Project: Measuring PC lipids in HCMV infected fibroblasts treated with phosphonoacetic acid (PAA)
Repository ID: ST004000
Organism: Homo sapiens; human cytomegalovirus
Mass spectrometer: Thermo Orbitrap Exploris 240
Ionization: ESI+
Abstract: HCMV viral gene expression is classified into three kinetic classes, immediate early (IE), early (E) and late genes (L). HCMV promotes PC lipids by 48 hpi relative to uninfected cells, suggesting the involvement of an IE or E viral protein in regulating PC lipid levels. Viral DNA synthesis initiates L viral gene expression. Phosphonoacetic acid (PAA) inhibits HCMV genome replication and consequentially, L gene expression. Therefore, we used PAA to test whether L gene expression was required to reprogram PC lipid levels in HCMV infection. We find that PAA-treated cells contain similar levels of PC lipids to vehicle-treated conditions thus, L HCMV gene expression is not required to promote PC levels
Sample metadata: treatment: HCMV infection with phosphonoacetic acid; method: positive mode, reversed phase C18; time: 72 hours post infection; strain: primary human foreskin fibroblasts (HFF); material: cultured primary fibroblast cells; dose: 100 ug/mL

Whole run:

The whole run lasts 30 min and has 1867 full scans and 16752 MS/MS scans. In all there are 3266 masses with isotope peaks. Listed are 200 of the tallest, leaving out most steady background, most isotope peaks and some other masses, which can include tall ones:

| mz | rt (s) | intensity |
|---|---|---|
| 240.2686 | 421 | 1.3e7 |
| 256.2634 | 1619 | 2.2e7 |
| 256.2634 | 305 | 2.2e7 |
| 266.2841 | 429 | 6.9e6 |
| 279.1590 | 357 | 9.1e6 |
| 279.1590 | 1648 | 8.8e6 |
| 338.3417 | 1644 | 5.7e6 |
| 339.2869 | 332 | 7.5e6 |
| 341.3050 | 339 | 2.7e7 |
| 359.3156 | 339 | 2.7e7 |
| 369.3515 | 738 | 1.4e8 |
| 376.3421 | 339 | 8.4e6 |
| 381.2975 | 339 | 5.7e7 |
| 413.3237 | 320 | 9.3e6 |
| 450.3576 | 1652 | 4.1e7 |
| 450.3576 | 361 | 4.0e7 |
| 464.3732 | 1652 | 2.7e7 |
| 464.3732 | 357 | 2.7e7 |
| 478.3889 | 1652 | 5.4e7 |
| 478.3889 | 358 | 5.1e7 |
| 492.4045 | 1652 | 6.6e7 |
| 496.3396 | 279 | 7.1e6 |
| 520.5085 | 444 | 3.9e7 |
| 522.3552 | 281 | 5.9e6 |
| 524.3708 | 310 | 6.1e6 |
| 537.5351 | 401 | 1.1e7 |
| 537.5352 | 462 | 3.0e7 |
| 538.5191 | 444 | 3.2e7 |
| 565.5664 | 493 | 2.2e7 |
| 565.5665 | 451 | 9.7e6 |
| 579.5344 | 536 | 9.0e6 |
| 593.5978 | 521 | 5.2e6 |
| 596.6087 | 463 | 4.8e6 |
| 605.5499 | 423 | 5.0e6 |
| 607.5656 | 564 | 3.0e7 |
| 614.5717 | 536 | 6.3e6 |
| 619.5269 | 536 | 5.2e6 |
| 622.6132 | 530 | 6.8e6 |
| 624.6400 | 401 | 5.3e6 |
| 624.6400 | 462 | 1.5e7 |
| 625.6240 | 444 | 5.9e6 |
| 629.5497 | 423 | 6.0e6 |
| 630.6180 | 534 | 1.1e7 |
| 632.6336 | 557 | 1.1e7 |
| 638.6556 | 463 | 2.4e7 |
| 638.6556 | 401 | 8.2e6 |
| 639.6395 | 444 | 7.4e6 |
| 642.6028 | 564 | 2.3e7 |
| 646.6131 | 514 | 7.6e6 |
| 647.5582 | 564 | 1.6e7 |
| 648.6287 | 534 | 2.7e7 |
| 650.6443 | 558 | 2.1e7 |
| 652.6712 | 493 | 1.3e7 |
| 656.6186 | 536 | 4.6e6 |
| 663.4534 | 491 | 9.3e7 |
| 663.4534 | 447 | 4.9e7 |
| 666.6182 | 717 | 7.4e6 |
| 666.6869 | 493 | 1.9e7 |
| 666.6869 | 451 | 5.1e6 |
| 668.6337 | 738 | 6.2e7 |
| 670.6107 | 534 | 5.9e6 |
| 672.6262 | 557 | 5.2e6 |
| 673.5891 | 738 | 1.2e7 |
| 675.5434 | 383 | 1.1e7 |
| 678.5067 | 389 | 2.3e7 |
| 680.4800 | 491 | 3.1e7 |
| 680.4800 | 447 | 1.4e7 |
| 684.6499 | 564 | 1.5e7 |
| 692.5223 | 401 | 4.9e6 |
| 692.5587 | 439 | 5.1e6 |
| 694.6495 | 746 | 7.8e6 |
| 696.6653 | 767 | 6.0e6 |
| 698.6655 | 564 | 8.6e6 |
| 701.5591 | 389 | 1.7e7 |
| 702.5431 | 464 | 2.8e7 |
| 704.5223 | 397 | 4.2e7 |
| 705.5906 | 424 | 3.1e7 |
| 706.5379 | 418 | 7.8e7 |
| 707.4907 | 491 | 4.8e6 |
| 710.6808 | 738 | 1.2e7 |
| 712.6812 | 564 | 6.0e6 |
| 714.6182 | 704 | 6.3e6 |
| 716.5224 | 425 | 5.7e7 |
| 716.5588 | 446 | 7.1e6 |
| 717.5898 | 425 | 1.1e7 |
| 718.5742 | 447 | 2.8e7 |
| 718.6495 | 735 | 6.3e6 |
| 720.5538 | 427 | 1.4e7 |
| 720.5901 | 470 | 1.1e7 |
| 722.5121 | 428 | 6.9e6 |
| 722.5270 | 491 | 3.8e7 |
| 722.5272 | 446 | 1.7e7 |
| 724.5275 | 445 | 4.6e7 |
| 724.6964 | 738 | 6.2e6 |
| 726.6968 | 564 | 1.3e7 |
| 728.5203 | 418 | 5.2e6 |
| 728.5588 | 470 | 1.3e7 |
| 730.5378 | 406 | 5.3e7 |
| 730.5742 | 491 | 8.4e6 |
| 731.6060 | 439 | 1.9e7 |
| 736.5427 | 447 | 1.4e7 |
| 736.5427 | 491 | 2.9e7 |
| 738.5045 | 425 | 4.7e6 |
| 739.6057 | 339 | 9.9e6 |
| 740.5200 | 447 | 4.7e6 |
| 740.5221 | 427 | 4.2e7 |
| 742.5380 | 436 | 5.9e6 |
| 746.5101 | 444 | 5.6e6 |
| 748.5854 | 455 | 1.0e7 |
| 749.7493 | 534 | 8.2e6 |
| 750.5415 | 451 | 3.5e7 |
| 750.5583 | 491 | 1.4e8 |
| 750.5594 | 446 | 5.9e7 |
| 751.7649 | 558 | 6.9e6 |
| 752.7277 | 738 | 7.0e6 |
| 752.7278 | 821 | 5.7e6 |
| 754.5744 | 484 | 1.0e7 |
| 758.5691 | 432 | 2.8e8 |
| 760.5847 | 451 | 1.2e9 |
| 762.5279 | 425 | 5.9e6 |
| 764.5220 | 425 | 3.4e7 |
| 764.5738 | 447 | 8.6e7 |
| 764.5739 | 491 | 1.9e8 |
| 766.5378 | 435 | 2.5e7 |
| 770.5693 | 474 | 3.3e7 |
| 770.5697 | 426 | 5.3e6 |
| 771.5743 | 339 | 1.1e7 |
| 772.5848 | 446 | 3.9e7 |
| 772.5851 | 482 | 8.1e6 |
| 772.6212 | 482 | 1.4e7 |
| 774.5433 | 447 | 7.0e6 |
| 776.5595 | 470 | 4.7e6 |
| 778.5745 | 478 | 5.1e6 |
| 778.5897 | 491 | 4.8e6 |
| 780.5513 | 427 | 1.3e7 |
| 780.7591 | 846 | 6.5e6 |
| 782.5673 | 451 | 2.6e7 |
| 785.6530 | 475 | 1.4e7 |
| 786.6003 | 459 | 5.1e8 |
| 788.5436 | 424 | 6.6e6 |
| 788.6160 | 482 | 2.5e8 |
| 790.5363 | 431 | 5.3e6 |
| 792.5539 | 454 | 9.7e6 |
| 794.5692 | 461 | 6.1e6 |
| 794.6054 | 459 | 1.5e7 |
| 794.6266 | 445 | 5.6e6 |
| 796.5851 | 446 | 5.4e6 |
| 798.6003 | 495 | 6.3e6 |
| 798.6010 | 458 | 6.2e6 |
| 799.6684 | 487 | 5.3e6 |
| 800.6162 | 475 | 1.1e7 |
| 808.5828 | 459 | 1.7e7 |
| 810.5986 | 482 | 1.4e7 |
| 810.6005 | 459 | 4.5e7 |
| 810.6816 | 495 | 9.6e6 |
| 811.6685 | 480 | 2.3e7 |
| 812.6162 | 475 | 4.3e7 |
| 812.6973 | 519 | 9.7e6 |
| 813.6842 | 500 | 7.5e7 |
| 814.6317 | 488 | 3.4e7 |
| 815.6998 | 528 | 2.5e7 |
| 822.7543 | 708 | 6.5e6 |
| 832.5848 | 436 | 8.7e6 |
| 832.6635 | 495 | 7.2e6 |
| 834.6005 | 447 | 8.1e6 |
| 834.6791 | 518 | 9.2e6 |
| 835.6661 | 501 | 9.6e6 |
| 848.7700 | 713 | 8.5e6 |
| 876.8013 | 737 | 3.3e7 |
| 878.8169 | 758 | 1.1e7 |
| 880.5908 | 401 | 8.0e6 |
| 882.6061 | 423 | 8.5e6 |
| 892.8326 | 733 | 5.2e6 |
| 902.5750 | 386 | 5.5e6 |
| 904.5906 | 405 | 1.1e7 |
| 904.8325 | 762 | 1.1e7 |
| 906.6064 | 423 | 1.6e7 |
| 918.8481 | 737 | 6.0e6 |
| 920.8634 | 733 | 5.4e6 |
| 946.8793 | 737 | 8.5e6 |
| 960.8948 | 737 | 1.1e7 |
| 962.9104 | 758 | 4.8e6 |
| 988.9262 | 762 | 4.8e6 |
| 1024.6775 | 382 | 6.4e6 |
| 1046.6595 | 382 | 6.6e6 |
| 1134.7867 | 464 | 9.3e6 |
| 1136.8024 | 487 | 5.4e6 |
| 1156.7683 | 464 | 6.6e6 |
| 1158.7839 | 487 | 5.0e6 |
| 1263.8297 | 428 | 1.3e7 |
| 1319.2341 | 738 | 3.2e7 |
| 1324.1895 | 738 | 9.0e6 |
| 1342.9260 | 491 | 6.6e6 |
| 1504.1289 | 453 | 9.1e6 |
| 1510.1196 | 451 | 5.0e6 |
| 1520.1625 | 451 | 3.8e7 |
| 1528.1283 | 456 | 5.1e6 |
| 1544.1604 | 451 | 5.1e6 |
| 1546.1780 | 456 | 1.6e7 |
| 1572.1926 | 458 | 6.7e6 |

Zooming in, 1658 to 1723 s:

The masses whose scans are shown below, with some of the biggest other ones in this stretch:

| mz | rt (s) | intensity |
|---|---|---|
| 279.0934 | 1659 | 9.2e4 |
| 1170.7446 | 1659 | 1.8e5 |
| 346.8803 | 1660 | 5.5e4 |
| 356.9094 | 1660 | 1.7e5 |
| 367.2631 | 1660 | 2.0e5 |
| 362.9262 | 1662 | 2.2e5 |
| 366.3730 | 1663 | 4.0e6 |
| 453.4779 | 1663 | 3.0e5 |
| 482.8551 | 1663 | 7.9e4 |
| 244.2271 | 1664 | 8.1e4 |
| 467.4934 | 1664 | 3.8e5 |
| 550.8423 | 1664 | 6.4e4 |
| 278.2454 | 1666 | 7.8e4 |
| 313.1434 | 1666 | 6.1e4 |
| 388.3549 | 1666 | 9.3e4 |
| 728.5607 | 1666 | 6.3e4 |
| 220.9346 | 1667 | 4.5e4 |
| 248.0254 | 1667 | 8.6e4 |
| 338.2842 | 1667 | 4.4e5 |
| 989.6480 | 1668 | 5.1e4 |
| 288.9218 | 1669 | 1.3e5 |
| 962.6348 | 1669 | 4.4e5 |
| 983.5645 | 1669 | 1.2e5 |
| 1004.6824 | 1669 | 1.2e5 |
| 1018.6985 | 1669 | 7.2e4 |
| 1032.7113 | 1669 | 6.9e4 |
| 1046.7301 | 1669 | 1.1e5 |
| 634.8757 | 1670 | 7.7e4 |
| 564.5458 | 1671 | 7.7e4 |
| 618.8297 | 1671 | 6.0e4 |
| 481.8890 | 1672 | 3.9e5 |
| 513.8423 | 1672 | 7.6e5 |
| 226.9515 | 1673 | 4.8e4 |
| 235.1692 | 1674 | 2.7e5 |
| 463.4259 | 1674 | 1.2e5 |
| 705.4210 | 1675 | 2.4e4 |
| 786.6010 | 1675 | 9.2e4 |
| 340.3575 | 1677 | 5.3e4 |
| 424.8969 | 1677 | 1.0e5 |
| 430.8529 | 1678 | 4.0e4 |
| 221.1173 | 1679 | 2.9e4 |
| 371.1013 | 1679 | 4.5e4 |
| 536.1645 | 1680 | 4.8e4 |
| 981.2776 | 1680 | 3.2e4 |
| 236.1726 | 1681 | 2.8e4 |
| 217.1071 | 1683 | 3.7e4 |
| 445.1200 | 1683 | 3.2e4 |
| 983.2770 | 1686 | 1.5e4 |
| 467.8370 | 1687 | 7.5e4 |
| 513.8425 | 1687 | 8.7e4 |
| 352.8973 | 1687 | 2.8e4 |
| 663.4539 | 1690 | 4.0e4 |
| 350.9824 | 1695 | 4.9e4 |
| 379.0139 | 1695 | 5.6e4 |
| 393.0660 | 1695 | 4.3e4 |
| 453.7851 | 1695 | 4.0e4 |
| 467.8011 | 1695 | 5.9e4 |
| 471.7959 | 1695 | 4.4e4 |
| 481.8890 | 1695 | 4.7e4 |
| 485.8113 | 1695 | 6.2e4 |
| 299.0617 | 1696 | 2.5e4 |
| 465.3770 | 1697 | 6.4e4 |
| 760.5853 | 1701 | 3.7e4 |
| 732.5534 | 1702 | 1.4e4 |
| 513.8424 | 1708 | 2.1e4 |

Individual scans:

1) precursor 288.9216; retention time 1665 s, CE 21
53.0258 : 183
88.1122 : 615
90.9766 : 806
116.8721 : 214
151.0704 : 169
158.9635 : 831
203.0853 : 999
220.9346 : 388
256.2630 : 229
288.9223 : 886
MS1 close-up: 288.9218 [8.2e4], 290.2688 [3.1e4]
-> Likely inorganic or metal-containing ion. Confidence 0.80.

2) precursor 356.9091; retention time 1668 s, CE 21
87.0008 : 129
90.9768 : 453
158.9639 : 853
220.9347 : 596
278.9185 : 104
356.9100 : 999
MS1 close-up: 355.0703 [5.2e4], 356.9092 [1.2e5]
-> Likely inorganic or metal-containing ion. Confidence 0.65.

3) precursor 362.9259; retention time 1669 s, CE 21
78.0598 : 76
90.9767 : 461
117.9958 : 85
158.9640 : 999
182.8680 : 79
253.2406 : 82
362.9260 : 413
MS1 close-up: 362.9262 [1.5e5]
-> Likely salt cluster ion. Confidence 0.65.

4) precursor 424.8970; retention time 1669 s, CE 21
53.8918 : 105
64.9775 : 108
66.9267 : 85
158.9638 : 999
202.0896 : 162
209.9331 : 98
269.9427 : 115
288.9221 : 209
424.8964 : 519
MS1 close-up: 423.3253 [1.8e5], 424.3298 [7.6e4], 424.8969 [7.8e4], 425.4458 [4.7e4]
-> Likely inorganic or metal-containing ion. Confidence 0.80. The spectrum may be mixed.

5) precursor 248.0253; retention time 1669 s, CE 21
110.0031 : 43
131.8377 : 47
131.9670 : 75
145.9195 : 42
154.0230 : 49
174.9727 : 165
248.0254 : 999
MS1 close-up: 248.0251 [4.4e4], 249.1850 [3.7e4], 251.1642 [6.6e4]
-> [M+H]+ of C8H10ClN3O2S; best candidate, uncertain: Thiamethoxam urea, CN1COCN(Cc2cnc(Cl)s2)C1=O. Confidence 0.57.
Candidates for C8H10ClN3O2S [M+H]+, with the chance of each:
  Thiamethoxam urea, CN1COCN(Cc2cnc(Cl)s2)C1=O (0.57)
  none of these (0.43)
Annotated peaks:
  131.9670: C4H3ClNS+
  174.9727: C5H4ClN2OS+
  248.0254: C8H11ClN3O2S+ precursor

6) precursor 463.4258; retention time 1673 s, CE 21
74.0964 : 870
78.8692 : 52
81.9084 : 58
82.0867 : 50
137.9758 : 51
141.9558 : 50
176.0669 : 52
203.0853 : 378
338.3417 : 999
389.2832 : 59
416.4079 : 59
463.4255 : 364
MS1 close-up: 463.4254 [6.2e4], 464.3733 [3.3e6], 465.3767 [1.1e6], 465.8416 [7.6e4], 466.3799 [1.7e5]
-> No confident formula. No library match.

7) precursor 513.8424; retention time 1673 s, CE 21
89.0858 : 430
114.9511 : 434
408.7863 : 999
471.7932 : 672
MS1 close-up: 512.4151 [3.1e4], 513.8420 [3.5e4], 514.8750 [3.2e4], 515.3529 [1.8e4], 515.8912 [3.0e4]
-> Likely inorganic or metal-containing ion. Confidence 0.65.

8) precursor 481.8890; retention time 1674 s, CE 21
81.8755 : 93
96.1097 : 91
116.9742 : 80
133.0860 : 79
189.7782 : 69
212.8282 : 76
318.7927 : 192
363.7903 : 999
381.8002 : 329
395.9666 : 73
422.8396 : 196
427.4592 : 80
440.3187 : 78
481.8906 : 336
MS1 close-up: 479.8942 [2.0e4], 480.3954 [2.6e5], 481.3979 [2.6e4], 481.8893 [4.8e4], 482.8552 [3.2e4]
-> Likely inorganic or metal-containing ion. Confidence 0.80.

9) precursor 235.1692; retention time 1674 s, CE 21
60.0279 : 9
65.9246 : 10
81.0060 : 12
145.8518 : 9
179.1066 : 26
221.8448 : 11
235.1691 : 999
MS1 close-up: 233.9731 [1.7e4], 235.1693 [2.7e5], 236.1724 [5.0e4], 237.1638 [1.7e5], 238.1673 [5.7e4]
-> Ion formula probably C15H23O2+.

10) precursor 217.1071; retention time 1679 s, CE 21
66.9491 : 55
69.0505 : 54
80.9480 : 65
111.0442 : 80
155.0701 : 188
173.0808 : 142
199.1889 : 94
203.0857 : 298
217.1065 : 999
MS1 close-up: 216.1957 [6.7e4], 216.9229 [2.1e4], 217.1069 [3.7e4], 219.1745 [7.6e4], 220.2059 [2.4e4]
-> Ion formula probably C10H17O5+. The call may need more than this one scan.

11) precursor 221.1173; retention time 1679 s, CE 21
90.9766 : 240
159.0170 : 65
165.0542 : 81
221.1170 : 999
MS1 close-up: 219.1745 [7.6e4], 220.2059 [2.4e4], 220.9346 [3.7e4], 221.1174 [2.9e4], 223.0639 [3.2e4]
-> Ion formula probably C13H17O3+. May be an in-source fragment. The spectrum may be mixed.

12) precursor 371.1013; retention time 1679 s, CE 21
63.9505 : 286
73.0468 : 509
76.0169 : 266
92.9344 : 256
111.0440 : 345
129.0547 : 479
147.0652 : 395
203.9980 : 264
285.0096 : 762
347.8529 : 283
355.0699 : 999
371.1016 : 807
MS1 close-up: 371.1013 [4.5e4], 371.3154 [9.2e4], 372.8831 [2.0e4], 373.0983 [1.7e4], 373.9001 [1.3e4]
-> Likely siloxane background ion. Confidence 0.95. The spectrum may be mixed.

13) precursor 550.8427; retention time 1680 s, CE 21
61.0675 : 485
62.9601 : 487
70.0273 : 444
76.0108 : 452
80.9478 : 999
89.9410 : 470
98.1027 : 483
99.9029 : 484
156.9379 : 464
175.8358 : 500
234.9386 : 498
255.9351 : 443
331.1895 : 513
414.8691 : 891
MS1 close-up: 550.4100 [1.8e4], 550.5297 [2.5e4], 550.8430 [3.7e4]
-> Likely inorganic or metal-containing ion. Confidence 0.65. The spectrum may be mixed.

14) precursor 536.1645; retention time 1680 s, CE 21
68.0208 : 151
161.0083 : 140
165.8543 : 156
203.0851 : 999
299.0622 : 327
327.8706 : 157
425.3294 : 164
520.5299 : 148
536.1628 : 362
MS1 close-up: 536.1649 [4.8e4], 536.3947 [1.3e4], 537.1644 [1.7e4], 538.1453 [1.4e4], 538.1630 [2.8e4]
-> Likely siloxane background ion. This scan alone may not settle the call. Confidence 0.93.

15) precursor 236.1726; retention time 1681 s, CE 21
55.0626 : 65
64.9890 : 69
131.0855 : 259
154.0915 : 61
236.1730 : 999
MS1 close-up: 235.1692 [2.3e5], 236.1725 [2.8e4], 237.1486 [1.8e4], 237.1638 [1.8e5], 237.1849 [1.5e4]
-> Ion formula probably C15H23O2+. What was isolated is the M+1 isotope of that ion. Confidence 0.78.

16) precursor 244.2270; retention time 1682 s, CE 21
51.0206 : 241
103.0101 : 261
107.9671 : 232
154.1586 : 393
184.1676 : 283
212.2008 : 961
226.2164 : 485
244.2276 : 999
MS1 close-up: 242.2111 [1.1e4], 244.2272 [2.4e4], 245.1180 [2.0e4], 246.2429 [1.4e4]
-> Likely formula C14H29NO2 ([M+H]+, ion C14H30NO2+). Confidence 0.85.
Annotated peaks:
  154.1586: C10H20N+
  212.2008: C13H26NO+
  226.2164: C14H28NO+
  244.2276: C14H30NO2+ precursor

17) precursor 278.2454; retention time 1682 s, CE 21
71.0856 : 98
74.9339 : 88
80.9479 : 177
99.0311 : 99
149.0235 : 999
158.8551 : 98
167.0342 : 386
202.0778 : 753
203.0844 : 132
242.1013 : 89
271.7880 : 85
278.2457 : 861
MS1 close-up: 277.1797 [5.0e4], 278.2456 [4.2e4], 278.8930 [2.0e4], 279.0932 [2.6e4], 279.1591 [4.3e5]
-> The ion is C16H33NNaO+. Another ion of the same compound would help confirm this.

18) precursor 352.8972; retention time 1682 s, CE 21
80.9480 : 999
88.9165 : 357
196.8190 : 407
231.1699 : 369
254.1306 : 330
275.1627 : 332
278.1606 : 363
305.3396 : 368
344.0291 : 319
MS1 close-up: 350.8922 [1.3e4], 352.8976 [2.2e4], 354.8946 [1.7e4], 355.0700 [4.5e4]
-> Probably not a sample metabolite as such: salt cluster ion, C4O4ClF6Na4+. This scan alone may not settle the call. Confidence 0.94.

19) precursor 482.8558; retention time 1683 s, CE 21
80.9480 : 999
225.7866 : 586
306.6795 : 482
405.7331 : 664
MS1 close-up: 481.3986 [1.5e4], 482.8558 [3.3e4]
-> Likely inorganic or metal-containing ion. Confidence 0.65.

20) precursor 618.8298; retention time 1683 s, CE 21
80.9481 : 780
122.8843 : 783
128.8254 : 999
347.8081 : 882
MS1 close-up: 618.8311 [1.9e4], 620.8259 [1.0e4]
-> Likely inorganic or metal-containing ion. Confidence 0.65.

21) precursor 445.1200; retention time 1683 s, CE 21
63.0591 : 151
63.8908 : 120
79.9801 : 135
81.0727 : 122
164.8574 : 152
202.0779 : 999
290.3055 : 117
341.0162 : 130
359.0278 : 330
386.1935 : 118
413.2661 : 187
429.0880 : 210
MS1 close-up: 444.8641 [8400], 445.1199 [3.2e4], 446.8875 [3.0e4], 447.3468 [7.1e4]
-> Likely siloxane background ion. This scan alone may not settle the call. Confidence 0.93.

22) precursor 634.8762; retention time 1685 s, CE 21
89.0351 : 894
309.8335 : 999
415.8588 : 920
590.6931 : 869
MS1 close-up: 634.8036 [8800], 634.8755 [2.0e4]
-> Likely salt cluster ion. Confidence 0.65.

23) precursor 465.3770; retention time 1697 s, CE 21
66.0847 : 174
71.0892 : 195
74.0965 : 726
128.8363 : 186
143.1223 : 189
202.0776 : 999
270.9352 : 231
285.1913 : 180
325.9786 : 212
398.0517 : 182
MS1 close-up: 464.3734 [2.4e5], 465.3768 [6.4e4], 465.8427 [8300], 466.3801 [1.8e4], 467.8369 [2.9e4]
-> Ion formula probably C28H50NO4+. What was isolated is the M+1 isotope of that ion.

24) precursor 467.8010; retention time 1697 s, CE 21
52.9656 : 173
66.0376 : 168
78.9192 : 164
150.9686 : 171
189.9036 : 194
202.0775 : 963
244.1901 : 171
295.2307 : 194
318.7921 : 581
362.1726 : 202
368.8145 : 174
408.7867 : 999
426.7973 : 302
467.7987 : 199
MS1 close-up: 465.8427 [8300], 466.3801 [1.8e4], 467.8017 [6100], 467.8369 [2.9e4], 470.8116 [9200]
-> Likely inorganic or metal-containing ion. Confidence 0.65. The spectrum may be mixed.

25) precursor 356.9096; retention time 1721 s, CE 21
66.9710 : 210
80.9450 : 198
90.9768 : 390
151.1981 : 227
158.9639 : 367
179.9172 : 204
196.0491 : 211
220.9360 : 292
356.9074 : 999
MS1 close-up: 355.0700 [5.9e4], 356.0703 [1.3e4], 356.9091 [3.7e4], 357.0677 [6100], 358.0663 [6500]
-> Likely inorganic or metal-containing ion. Confidence 0.65.

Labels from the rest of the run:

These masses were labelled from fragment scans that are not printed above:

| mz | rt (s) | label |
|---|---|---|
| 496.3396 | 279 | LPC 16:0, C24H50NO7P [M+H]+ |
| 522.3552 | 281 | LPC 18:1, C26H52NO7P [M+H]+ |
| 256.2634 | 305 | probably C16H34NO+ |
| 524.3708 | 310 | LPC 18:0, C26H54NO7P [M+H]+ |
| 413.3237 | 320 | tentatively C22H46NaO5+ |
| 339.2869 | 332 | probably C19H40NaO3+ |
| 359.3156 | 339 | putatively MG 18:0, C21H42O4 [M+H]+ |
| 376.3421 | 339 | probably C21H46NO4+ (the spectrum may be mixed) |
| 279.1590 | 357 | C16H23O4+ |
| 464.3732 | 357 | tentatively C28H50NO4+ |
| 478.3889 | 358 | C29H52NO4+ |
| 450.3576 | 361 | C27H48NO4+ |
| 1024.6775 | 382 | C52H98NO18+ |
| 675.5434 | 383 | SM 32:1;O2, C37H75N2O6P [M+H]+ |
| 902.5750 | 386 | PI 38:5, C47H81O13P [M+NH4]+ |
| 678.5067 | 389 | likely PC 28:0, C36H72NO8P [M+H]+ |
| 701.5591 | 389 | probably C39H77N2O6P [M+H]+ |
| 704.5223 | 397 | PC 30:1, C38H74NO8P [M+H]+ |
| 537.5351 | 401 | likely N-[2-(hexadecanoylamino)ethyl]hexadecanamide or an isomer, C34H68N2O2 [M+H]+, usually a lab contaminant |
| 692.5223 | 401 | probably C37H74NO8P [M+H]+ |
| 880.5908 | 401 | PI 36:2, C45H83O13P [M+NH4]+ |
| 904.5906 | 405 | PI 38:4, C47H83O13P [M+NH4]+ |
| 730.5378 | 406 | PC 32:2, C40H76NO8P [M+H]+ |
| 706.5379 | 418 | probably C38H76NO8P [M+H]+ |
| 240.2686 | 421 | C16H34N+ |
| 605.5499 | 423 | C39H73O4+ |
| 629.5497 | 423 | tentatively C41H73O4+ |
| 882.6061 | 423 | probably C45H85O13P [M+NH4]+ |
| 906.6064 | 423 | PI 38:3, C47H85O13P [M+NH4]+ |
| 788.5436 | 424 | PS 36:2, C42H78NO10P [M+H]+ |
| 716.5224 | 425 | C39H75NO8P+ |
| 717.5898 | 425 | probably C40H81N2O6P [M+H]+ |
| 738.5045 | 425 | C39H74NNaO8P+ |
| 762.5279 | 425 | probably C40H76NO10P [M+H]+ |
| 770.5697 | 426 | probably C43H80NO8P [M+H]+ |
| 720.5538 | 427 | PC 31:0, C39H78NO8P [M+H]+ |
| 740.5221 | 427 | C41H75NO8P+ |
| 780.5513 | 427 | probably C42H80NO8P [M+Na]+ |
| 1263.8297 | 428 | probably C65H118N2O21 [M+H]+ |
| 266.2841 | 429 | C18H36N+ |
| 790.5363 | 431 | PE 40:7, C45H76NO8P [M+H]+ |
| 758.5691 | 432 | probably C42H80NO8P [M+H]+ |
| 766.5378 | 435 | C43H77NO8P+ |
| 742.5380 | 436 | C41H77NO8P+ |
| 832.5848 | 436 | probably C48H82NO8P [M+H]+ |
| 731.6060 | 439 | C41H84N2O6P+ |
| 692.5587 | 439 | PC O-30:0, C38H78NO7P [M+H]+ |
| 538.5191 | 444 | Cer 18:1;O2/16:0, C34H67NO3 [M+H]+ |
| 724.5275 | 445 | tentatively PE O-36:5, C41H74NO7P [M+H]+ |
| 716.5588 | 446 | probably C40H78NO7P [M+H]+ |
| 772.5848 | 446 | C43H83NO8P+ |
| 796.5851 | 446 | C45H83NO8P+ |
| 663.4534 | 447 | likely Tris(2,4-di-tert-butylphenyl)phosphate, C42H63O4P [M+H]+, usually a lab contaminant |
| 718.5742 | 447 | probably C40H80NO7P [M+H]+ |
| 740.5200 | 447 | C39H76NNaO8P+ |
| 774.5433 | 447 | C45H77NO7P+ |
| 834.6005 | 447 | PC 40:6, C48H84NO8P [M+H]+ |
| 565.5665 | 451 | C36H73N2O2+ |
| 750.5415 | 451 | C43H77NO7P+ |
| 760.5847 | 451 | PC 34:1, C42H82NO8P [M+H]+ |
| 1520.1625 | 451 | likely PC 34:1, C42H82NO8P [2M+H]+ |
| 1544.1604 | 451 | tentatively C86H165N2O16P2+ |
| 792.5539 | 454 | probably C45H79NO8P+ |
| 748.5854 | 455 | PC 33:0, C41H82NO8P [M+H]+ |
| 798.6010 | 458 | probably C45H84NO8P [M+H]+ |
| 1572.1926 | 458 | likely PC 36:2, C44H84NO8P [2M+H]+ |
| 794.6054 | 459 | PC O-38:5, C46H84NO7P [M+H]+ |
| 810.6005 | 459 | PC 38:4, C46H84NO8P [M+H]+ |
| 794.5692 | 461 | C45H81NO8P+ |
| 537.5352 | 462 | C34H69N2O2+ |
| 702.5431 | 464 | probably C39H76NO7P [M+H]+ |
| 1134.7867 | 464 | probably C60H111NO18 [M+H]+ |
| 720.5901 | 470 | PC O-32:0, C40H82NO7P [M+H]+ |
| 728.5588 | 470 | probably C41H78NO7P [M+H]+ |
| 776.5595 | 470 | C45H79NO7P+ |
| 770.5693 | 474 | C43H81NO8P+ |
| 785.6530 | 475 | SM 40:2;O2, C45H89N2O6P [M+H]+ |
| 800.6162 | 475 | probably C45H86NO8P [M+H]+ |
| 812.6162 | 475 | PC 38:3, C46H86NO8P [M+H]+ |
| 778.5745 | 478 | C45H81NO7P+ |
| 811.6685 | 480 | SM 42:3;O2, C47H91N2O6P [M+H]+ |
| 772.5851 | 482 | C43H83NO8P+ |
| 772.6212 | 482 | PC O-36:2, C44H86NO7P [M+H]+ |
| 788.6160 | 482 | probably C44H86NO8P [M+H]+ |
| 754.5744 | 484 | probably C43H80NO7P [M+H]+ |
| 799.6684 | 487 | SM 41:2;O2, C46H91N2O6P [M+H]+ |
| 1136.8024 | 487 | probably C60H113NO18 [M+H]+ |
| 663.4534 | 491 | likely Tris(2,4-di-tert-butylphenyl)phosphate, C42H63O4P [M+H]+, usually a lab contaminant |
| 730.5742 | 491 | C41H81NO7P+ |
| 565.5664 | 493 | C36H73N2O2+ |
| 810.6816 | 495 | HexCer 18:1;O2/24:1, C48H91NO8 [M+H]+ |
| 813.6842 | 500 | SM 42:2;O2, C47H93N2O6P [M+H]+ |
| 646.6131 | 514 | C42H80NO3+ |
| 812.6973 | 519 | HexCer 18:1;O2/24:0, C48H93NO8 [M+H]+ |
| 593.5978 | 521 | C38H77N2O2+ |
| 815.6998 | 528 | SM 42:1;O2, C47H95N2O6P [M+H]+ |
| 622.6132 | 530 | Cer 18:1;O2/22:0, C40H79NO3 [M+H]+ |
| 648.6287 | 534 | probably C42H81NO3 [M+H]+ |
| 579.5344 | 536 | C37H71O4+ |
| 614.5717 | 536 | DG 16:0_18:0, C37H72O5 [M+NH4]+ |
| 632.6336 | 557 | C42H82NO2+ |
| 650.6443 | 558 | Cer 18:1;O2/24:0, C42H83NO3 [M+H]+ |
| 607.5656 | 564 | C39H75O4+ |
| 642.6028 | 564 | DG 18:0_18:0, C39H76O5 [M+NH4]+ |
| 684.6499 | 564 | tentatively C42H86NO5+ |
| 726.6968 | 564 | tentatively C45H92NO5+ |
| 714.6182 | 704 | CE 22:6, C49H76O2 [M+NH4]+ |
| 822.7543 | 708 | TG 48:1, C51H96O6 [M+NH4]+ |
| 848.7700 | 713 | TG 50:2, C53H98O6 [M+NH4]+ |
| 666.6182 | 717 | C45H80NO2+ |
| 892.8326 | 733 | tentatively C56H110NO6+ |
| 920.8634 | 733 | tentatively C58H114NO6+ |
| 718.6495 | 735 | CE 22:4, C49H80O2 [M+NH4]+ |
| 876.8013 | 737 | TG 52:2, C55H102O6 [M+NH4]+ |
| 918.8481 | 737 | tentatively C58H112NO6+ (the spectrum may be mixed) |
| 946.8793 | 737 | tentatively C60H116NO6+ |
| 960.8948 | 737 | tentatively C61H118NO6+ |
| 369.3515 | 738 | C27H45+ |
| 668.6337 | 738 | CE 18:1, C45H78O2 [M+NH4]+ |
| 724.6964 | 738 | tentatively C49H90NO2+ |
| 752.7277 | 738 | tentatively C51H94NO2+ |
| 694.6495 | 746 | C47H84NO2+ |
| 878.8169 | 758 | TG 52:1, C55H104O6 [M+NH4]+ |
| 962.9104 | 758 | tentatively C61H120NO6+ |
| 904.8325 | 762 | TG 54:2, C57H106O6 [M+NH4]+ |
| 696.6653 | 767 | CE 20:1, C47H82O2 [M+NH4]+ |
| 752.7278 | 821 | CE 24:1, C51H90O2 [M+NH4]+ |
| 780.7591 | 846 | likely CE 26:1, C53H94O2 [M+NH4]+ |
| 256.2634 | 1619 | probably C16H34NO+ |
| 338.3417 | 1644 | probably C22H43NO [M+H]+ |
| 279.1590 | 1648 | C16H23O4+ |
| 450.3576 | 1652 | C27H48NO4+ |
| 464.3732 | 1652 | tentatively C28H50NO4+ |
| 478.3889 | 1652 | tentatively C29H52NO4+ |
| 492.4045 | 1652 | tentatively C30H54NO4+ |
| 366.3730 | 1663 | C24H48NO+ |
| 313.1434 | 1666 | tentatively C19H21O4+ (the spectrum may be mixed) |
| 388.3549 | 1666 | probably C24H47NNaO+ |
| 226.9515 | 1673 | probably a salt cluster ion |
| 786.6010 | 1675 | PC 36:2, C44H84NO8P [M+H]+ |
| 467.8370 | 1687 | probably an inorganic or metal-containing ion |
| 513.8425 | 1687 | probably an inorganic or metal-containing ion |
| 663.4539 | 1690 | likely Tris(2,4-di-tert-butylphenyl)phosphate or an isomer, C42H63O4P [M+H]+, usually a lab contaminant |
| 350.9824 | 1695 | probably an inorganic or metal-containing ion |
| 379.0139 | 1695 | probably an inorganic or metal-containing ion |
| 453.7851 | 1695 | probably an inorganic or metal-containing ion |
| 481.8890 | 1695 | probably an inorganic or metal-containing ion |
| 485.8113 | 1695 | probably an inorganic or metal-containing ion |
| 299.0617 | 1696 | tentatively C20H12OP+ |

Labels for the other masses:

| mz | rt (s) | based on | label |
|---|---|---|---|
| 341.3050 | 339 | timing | probably [M+H-H2O]+ of the molecule that gives 359.3156 (putatively MG 18:0) |
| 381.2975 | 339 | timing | probably [M+Na]+ of the molecule that gives 359.3156 (putatively MG 18:0) |
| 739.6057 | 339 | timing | probably [2M+Na]+ of the molecule that gives 359.3156 (putatively MG 18:0) |
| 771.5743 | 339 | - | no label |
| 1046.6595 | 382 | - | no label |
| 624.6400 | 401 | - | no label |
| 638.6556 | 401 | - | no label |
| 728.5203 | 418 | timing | probably [M+Na]+ of the molecule that gives 706.5379 (C38H76NO8P) |
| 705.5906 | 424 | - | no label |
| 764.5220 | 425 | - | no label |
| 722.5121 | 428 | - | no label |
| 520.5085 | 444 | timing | probably [M+H-H2O]+ of the molecule that gives 538.5191 (Cer 18:1;O2/16:0) |
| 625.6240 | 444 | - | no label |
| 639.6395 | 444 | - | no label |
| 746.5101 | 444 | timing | probably [M+Na]+ of the molecule that gives 724.5275 (tentatively PE O-36:5) |
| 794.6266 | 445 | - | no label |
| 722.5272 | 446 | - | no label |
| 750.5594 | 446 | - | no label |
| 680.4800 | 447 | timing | probably [M+NH4]+ of the molecule that gives 663.4534 (likely Tris(2,4-di-tert-butylphenyl)phosphate), usually a lab contaminant |
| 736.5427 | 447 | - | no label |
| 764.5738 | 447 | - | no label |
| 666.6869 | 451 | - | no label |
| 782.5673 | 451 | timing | probably [M+Na]+ of the molecule that gives 760.5847 (PC 34:1) |
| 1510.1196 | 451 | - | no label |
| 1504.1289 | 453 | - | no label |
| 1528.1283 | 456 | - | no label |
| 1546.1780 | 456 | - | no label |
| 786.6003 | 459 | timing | probably [M+H]+ of the molecule that gives 1572.1926 (likely PC 36:2) |
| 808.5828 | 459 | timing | probably [M+Na]+ of the molecule that gives 1572.1926 (likely PC 36:2) |
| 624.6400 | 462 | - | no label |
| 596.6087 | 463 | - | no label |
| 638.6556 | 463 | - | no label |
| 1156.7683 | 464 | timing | probably [M+Na]+ of the molecule that gives 1134.7867 (C60H111NO18) |
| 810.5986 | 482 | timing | probably [M+Na]+ of the molecule that gives 788.6160 (C44H86NO8P) |
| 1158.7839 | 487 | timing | probably [M+Na]+ of the molecule that gives 1136.8024 (C60H113NO18) |
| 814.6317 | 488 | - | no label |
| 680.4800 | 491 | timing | probably [M+NH4]+ of the molecule that gives 663.4534 (likely Tris(2,4-di-tert-butylphenyl)phosphate), usually a lab contaminant |
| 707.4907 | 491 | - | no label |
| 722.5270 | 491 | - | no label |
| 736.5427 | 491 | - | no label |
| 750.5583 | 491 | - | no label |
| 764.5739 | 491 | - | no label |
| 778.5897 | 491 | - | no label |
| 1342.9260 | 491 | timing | probably [2M+NH4]+ of the molecule that gives 663.4534 (likely Tris(2,4-di-tert-butylphenyl)phosphate), usually a lab contaminant |
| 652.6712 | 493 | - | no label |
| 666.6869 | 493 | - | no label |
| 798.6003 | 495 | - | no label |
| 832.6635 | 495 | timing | probably [M+Na]+ of the molecule that gives 810.6816 (HexCer 18:1;O2/24:1) |
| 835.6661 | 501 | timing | probably [M+Na]+ of the molecule that gives 813.6842 (SM 42:2;O2) |
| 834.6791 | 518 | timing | probably [M+Na]+ of the molecule that gives 812.6973 (HexCer 18:1;O2/24:0) |
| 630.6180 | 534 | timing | probably [M+H-H2O]+ of the molecule that gives 648.6287 (C42H81NO3) |
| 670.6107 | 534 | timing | probably [M+Na]+ of the molecule that gives 648.6287 (C42H81NO3) |
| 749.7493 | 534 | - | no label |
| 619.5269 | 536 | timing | probably [M+Na]+ of the molecule that gives 614.5717 (DG 16:0_18:0) |
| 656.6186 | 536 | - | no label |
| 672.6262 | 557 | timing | probably [M+Na]+ of the molecule that gives 650.6443 (Cer 18:1;O2/24:0) |
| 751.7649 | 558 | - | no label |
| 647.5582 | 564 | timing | probably [M+Na]+ of the molecule that gives 642.6028 (DG 18:0_18:0) |
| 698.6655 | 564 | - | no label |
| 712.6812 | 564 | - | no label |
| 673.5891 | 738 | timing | probably [M+Na]+ of the molecule that gives 668.6337 (CE 18:1) |
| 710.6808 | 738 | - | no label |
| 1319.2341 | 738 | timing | probably [2M+NH4]+ of the molecule that gives 668.6337 (CE 18:1) |
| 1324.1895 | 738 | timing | probably [2M+Na]+ of the molecule that gives 668.6337 (CE 18:1) |
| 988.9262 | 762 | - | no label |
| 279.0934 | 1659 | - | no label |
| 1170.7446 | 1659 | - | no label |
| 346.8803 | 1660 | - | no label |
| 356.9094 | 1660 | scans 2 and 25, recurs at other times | probably an inorganic or metal-containing ion (perhaps background, or a peak's tail) |
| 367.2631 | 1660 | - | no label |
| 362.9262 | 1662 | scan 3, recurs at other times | probably a salt cluster ion (perhaps background, or a peak's tail) |
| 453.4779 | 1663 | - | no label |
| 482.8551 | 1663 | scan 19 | probably an inorganic or metal-containing ion |
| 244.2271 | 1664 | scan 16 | probably C14H29NO2 [M+H]+ |
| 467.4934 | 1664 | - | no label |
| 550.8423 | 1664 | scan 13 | probably an inorganic or metal-containing ion |
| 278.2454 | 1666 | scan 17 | probably C16H33NNaO+ |
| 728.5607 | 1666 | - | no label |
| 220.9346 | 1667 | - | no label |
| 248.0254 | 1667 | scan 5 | tentatively Thiamethoxam urea, C8H10ClN3O2S [M+H]+ |
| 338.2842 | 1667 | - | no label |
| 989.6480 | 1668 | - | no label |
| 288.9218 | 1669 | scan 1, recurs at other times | probably an inorganic or metal-containing ion (perhaps background, or a peak's tail) |
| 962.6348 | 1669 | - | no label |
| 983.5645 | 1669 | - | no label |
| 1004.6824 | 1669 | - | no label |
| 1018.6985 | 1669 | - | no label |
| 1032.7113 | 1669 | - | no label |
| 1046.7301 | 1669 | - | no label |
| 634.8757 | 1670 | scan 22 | probably a salt cluster ion |
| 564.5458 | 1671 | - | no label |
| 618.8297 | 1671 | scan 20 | probably an inorganic or metal-containing ion |
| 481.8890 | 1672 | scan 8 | probably an inorganic or metal-containing ion |
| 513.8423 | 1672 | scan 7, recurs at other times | probably an inorganic or metal-containing ion (perhaps background, or a peak's tail) |
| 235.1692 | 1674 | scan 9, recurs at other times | tentatively C15H23O2+ (perhaps background, or a peak's tail) |
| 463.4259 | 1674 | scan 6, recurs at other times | no label (perhaps background, or a peak's tail) |
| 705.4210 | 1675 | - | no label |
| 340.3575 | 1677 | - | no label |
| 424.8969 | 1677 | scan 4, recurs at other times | probably an inorganic or metal-containing ion (perhaps background, or a peak's tail) |
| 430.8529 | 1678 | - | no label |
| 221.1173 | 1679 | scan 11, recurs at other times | tentatively C13H17O3+ (the spectrum may be mixed) (perhaps background, or a peak's tail) |
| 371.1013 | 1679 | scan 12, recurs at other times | probably a siloxane background ion (perhaps background, or a peak's tail) |
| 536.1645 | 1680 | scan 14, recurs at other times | probably a siloxane background ion (perhaps background, or a peak's tail) |
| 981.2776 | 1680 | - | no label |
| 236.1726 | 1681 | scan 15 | perhaps an isotope peak of C15H23O2+ |
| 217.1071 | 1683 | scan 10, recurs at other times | tentatively C10H17O5+ (perhaps background, or a peak's tail) |
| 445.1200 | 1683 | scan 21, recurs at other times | probably a siloxane background ion (perhaps background, or a peak's tail) |
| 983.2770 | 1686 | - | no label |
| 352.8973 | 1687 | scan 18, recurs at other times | probably a salt cluster ion (perhaps background, or a peak's tail) |
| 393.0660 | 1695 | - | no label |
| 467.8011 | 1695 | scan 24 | probably an inorganic or metal-containing ion |
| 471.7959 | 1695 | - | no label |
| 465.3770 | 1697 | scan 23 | perhaps an isotope peak of C28H50NO4+ |
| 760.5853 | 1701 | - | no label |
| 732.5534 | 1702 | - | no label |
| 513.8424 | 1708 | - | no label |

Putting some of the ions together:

- At 339 s, 4 masses probably come from one molecule, putatively MG 18:0 (C21H42O4): 359.3156 [M+H]+, 381.2975 [M+Na]+, 341.3050 [M+H-H2O]+ and 739.6057 [2M+Na]+.
- At 418 s, 2 masses probably come from one molecule, C38H76NO8P: 706.5379 [M+H]+ and 728.5203 [M+Na]+.
- At 444 s, 2 masses probably come from one molecule, Cer 18:1;O2/16:0 (C34H67NO3): 538.5191 [M+H]+ and 520.5085 [M+H-H2O]+.
- At 445 s, 2 masses probably come from one molecule, tentatively PE O-36:5 (C41H74NO7P): 724.5275 [M+H]+ and 746.5101 [M+Na]+.
- At 447 s, 2 masses probably come from one molecule, likely Tris(2,4-di-tert-butylphenyl)phosphate (C42H63O4P), usually a lab contaminant: 663.4534 [M+H]+ and 680.4800 [M+NH4]+.
- At 451 s, 2 masses probably come from one molecule, PC 34:1 (C42H82NO8P): 760.5847 [M+H]+ and 782.5673 [M+Na]+.
- At 458 s, 3 masses probably come from one molecule, likely PC 36:2 (C44H84NO8P): 1572.1926 [2M+H]+, 786.6003 [M+H]+ and 808.5828 [M+Na]+.
- At 464 s, 2 masses probably come from one molecule, C60H111NO18: 1134.7867 [M+H]+ and 1156.7683 [M+Na]+.
- At 482 s, 2 masses probably come from one molecule, C44H86NO8P: 788.6160 [M+H]+ and 810.5986 [M+Na]+.
- At 487 s, 2 masses probably come from one molecule, C60H113NO18: 1136.8024 [M+H]+ and 1158.7839 [M+Na]+.
- At 491 s, 3 masses probably come from one molecule, likely Tris(2,4-di-tert-butylphenyl)phosphate (C42H63O4P), usually a lab contaminant: 663.4534 [M+H]+, 680.4800 [M+NH4]+ and 1342.9260 [2M+NH4]+.
- At 495 s, 2 masses probably come from one molecule, HexCer 18:1;O2/24:1 (C48H91NO8): 810.6816 [M+H]+ and 832.6635 [M+Na]+.
- At 500 s, 2 masses probably come from one molecule, SM 42:2;O2 (C47H93N2O6P): 813.6842 [M+H]+ and 835.6661 [M+Na]+.
- At 519 s, 2 masses probably come from one molecule, HexCer 18:1;O2/24:0 (C48H93NO8): 812.6973 [M+H]+ and 834.6791 [M+Na]+.
- At 534 s, 3 masses probably come from one molecule, C42H81NO3: 648.6287 [M+H]+, 670.6107 [M+Na]+ and 630.6180 [M+H-H2O]+.
- At 536 s, 2 masses probably come from one molecule, DG 16:0_18:0 (C37H72O5): 614.5717 [M+NH4]+ and 619.5269 [M+Na]+.
- At 558 s, 2 masses probably come from one molecule, Cer 18:1;O2/24:0 (C42H83NO3): 650.6443 [M+H]+ and 672.6262 [M+Na]+.
- At 564 s, 2 masses probably come from one molecule, DG 18:0_18:0 (C39H76O5): 642.6028 [M+NH4]+ and 647.5582 [M+Na]+.
- At 738 s, 4 masses probably come from one molecule, CE 18:1 (C45H78O2): 668.6337 [M+NH4]+, 673.5891 [M+Na]+, 1324.1895 [2M+Na]+ and 1319.2341 [2M+NH4]+.